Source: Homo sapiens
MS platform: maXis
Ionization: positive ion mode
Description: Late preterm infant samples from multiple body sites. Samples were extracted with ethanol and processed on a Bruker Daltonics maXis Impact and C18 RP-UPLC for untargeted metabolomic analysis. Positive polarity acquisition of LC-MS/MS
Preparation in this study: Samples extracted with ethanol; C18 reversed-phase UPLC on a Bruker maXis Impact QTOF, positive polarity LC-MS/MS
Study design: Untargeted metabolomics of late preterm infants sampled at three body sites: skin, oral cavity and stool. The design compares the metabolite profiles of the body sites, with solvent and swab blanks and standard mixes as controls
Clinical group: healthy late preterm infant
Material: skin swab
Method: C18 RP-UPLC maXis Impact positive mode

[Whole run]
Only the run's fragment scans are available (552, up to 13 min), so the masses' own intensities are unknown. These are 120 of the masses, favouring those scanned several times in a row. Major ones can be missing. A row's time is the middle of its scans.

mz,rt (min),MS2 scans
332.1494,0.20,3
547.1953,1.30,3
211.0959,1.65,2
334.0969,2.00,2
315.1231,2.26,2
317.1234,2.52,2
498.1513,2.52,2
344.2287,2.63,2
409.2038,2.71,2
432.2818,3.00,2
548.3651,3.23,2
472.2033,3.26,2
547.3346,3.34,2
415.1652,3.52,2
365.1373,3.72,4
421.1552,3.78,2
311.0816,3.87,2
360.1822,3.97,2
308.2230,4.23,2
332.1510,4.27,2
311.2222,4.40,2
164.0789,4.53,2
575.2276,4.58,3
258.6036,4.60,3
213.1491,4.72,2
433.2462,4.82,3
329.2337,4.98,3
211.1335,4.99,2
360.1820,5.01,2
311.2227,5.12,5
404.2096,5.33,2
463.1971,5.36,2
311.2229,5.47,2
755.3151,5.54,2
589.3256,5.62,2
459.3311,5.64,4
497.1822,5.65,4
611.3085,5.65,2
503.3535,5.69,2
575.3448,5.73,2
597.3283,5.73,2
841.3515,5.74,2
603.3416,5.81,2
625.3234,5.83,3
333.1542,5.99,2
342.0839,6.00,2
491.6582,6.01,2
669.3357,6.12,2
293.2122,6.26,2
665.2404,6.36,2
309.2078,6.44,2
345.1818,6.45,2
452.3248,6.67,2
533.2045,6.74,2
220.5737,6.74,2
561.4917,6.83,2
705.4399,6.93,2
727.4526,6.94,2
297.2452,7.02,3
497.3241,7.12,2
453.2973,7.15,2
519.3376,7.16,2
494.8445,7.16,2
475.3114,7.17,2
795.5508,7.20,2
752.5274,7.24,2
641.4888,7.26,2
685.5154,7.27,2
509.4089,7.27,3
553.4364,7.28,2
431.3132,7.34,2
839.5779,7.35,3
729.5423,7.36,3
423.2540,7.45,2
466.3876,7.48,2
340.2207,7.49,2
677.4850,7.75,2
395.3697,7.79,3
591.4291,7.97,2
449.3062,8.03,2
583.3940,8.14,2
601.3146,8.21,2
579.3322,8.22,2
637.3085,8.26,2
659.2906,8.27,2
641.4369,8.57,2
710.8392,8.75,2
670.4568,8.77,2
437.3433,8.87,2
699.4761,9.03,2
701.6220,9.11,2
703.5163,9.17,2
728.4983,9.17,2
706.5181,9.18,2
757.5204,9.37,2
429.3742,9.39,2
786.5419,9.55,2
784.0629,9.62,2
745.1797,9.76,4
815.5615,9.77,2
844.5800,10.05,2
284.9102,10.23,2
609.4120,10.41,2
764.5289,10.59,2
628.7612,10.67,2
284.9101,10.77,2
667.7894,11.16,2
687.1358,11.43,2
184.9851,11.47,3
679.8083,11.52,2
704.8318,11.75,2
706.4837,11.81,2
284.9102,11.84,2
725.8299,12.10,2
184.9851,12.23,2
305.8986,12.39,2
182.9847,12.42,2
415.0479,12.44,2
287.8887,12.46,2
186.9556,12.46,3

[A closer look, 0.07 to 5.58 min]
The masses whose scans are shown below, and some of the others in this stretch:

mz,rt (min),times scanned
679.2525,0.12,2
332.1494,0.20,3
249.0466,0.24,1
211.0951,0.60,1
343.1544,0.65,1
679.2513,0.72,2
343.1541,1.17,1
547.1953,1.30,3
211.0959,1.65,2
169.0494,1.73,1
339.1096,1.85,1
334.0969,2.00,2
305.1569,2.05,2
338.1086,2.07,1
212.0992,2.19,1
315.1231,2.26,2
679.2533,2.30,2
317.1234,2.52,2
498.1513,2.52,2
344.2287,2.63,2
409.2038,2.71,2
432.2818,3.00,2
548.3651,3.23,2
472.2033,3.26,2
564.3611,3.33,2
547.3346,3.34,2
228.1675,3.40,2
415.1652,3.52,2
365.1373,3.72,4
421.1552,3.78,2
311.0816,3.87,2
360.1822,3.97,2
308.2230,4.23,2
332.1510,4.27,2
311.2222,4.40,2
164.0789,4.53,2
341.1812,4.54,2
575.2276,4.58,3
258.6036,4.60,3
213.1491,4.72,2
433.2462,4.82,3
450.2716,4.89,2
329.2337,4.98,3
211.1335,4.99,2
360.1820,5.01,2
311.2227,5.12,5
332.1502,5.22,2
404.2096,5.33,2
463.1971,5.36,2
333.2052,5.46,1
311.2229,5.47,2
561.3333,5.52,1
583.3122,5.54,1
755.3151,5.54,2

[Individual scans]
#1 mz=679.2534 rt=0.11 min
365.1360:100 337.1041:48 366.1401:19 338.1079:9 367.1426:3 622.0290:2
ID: Candidate ion formulas, none certain: C40H39O10+, score 0.13. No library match.

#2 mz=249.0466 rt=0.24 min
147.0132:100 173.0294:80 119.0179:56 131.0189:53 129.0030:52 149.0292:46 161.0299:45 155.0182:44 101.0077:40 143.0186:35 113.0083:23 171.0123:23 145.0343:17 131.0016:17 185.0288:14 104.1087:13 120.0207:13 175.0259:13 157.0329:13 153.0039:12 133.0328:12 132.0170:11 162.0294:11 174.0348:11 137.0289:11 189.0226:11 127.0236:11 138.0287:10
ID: Neutral losses: CH2O2 + H2O to 185.0288. No confident formula. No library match.

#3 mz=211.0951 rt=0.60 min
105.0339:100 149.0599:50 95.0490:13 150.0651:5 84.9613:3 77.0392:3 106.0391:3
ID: [M+H]+ of C11H14O4, probably 2-(2-Hydroxyethoxy)ethyl benzoate, O=C(OCCOCCO)c1ccccc1.
Structure candidates for C11H14O4 [M+H]+, most likely first: 2-(2-Hydroxyethoxy)ethyl benzoate, O=C(OCCOCCO)c1ccccc1 0.75; none of these 0.25
Peaks: 149.0599: C9H9O2+ (C2H6O2 lost); 105.0339: C7H5O+ benzoyl; 95.0490: C6H7O+

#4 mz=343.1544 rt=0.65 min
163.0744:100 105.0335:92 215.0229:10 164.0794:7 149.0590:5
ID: Tentatively Di(propylene glycol) dibenzoate, CC(COCC(C)OC(=O)c1ccccc1)OC(=O)c1ccccc1 (C20H22O5, [M+H]+).
Structure candidates for C20H22O5 [M+H]+, most likely first: Di(propylene glycol) dibenzoate, CC(COCC(C)OC(=O)c1ccccc1)OC(=O)c1ccccc1 0.51; 3-(3-benzoyloxypropoxy)propyl benzoate, O=C(OCCCOCCCOC(=O)c1ccccc1)c1ccccc1 0.22; 2-(2-benzoyloxypropoxy)propyl benzoate, CC(COC(=O)c1ccccc1)OCC(C)OC(=O)c1ccccc1 0.12; 3-(2-benzoyloxypropoxy)propyl benzoate, CC(COCCCOC(=O)c1ccccc1)OC(=O)c1ccccc1 0.11; none of these 0.04
Peaks: 163.0744: C10H11O2+; 149.0590: C9H9O2+; 105.0335: C7H5O+

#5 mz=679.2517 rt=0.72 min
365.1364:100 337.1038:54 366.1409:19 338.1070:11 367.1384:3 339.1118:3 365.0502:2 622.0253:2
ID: Candidate ion formulas, none certain: C40H39O10+, score 0.13. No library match.

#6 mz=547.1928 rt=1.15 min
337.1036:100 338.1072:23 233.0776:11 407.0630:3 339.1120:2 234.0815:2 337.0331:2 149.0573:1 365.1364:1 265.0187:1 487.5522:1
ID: Candidate ion formulas, none certain: C26H31N2O11+, score 0.09. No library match.

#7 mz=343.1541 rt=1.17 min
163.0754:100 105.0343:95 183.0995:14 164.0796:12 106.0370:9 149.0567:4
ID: Tentatively Di(propylene glycol) dibenzoate, CC(COCC(C)OC(=O)c1ccccc1)OC(=O)c1ccccc1 (C20H22O5, [M+H]+).
Structure candidates for C20H22O5 [M+H]+, most likely first: Di(propylene glycol) dibenzoate, CC(COCC(C)OC(=O)c1ccccc1)OC(=O)c1ccccc1 0.60; 2-(2-benzoyloxypropoxy)propyl benzoate, CC(COC(=O)c1ccccc1)OCC(C)OC(=O)c1ccccc1 0.11; 3-(3-benzoyloxypropoxy)propyl benzoate, O=C(OCCCOCCCOC(=O)c1ccccc1)c1ccccc1 0.10; 2-(1-benzoyloxypropan-2-yloxy)propyl benzoate, CC(COC(=O)c1ccccc1)OC(C)COC(=O)c1ccccc1 0.09; none of these 0.10
Peaks: 163.0754: C10H11O2+; 105.0343: C7H5O+

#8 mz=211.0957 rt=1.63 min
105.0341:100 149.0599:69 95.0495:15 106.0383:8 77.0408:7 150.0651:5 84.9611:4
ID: [M+H]+ of C11H14O4, probably 2-(2-Hydroxyethoxy)ethyl benzoate, O=C(OCCOCCO)c1ccccc1.
Structure candidates for C11H14O4 [M+H]+, most likely first: 2-(2-Hydroxyethoxy)ethyl benzoate, O=C(OCCOCCO)c1ccccc1 0.75; none of these 0.25
Peaks: 149.0599: C9H9O2+ (C2H6O2 lost); 105.0341: C7H5O+ benzoyl; 95.0495: C6H7O+

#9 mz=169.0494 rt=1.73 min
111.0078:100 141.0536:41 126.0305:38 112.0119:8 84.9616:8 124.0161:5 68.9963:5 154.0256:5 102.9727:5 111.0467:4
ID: Tentatively 2,6-Dimethoxyquinone, COC1=CC(=O)C=C(OC)C1=O (C8H8O4, [M+H]+).
Structure candidates for C8H8O4 [M+H]+, most likely first: 2,6-Dimethoxyquinone, COC1=CC(=O)C=C(OC)C1=O 0.60; 2,5-Dimethoxy-1,4-benzoquinone, COC1=CC(=O)C(OC)=CC1=O 0.14; 4,5-dimethoxycyclohexa-3,5-diene-1,2-dione, COC1=CC(=O)C(=O)C=C1OC 0.05; 3,5-dimethoxycyclohexa-3,5-diene-1,2-dione, COC1=CC(=O)C(=O)C(OC)=C1 0.04; none of these 0.17
Peaks: 141.0536: C7H9O3+ (CO lost); 111.0078: C5H3O3+ (C3H6O lost); 68.9963: C3HO2+

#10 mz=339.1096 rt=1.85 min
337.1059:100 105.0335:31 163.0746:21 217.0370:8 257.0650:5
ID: Tentatively Diethylene glycol dibenzoate, O=C(OCCOCCOC(=O)c1ccccc1)c1ccccc1 (C18H18O5, [M+Na]+). What was isolated is the M+2 isotope of that ion.

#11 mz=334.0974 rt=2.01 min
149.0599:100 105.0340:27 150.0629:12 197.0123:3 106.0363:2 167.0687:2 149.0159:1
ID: No confident formula. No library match.

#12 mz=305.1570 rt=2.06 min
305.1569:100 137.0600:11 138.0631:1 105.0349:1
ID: [M+Na]+ of C12H26O7, probably Hexaethylene glycol, OCCOCCOCCOCCOCCOCCO. Another ion of the same compound would help confirm this.
Peaks: 305.1569: C12H26NaO7+ (precursor); 137.0600: C8H9O2+; 105.0349: C7H5O+

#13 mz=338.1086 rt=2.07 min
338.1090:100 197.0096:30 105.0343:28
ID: Ion formula probably C18H18NaO5+. What was isolated is the M+1 isotope of that ion.

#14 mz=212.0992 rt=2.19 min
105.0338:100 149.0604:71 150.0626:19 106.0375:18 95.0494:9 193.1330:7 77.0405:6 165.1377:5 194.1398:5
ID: Tentatively 2-(2-Hydroxyethoxy)ethyl benzoate, O=C(OCCOCCO)c1ccccc1 (C11H14O4, [M+H]+). What was isolated is the M+1 isotope of that ion.

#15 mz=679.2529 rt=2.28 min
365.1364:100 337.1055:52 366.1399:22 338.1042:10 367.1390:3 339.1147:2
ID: Candidate ion formulas, none certain: C40H39O10+, score 0.14. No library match.

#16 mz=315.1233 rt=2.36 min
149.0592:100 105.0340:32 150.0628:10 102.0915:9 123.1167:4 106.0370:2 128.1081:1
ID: Tentatively Diethylene glycol dibenzoate, O=C(OCCOCCOC(=O)c1ccccc1)c1ccccc1 (C18H18O5, [M+H]+).
Structure candidates for C18H18O5 [M+H]+, most likely first: Diethylene glycol dibenzoate, O=C(OCCOCCOC(=O)c1ccccc1)c1ccccc1 0.56; none of these 0.44
Peaks: 149.0592: C9H9O2+; 105.0340: C7H5O+

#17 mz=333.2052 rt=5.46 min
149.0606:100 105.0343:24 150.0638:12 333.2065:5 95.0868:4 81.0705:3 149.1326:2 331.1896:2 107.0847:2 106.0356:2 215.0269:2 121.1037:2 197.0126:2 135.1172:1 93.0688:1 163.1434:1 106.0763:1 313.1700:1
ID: C20H29O4+; most likely C20H28O4 as [M+H]+. No structure assigned. A better scan would help confirm this.
Peaks: 333.2065: C20H29O4+ (precursor); 149.0606: C9H9O2+; 105.0343: C7H5O+

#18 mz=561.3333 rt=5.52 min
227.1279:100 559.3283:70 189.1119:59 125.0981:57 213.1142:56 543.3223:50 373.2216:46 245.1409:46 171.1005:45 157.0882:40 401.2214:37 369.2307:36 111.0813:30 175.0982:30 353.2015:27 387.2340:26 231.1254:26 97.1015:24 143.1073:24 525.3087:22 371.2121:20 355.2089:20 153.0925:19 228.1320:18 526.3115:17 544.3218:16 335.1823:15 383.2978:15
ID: Ion formula probably C28H49O11+.
Peaks: 543.3223: C28H47O10+ (H2O lost); 525.3087: C28H45O9+ (2 H2O lost); 401.2214: C20H33O8+; 387.2340: C20H35O7+; 383.2978: C26H39O2+; 373.2216: C19H33O7+; 369.2307: C20H33O6+; 355.2089: C19H31O6+; 245.1409: C12H21O5+; 231.1254: C11H19O5+; 227.1279: C12H19O4+; 213.1142: C11H17O4+; 189.1119: C9H17O4+; 175.0982: C8H15O4+; 171.1005: C9H15O3+; 153.0925: C9H13O2+; 143.1073: C8H15O2+; 125.0981: C8H13O+; 111.0813: C7H11O+; 97.1015: C7H13+

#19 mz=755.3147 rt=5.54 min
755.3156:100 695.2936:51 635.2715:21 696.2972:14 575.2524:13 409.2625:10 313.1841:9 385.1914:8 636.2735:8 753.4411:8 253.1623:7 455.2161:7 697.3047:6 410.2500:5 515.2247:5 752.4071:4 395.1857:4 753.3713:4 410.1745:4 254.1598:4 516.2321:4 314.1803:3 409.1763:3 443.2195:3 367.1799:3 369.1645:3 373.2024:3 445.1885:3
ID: Neutral losses: C2H4O2 to 695.2936, C6H12O6 to 575.2524. Candidate ion formulas, none certain: C36H51O17+, score 0.23. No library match.

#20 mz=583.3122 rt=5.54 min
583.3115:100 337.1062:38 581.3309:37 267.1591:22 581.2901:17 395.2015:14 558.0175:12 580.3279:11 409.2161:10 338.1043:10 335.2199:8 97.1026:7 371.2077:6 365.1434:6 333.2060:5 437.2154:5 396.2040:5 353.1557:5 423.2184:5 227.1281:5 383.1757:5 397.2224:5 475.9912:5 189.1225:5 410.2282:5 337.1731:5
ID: Ion formula probably C28H48NaO11+. A better scan would help confirm this.

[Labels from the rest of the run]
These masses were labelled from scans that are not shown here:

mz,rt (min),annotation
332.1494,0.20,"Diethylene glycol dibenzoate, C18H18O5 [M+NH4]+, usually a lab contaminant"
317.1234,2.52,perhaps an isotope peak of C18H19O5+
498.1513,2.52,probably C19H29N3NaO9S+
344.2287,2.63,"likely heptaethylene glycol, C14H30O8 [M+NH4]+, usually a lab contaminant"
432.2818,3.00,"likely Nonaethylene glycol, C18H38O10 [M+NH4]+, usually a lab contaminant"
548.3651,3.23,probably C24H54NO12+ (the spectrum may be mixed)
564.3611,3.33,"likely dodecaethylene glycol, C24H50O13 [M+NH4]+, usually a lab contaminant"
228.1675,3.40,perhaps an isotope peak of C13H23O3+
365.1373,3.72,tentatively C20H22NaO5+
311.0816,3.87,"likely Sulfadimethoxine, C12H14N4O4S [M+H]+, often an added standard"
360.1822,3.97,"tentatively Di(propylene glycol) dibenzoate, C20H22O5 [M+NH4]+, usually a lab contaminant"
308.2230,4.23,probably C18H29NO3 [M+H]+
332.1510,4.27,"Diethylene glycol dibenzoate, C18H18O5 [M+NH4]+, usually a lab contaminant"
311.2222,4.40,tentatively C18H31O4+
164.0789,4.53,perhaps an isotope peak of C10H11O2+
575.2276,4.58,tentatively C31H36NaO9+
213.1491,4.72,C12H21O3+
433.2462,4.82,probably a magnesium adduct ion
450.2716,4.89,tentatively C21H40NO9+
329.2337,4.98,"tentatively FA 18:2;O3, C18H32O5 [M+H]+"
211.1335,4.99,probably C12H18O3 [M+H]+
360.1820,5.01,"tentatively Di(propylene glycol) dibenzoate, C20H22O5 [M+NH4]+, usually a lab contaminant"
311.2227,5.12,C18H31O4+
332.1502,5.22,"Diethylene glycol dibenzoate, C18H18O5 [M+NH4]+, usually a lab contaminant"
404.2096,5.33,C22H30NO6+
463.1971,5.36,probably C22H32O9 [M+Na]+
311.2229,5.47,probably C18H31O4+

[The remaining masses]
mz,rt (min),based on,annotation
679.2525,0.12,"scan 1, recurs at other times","no label (perhaps background, or a peak's tail)"
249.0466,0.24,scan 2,no label
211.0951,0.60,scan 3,"likely 2-(2-Hydroxyethoxy)ethyl benzoate, C11H14O4 [M+H]+, usually a lab contaminant"
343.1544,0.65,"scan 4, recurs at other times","tentatively Di(propylene glycol) dibenzoate, C20H22O5 [M+H]+, usually a lab contaminant (perhaps background, or a peak's tail)"
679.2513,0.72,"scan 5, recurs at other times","no label (perhaps background, or a peak's tail)"
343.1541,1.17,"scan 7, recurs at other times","tentatively Di(propylene glycol) dibenzoate, C20H22O5 [M+H]+, usually a lab contaminant (perhaps background, or a peak's tail)"
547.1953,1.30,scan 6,no label
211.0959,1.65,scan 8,"likely 2-(2-Hydroxyethoxy)ethyl benzoate, C11H14O4 [M+H]+, usually a lab contaminant"
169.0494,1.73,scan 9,"tentatively 2,6-Dimethoxyquinone, C8H8O4 [M+H]+"
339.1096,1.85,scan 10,perhaps an isotope peak of C18H18NaO5+
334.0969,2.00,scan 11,no label
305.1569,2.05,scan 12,"likely Hexaethylene glycol, C12H26O7 [M+Na]+, usually a lab contaminant"
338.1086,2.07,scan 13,perhaps an isotope peak of C18H18NaO5+
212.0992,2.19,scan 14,perhaps an isotope peak of C11H15O4+
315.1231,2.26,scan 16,"tentatively Diethylene glycol dibenzoate, C18H18O5 [M+H]+, usually a lab contaminant"
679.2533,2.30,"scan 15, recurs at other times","no label (perhaps background, or a peak's tail)"
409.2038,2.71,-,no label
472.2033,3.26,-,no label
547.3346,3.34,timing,"probably [M+H]+ of the molecule that gives 564.3611 (likely dodecaethylene glycol), usually a lab contaminant"
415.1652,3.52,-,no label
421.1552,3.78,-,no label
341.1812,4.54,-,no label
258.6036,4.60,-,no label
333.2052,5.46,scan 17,probably C20H28O4 [M+H]+
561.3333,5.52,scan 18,tentatively C28H49O11+
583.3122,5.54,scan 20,tentatively C28H48NaO11+
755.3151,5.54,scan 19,no label

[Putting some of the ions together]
- At 3.33 min, 2 masses probably come from one molecule, likely dodecaethylene glycol (C24H50O13), usually a lab contaminant: 564.3611 [M+NH4]+ and 547.3346 [M+H]+.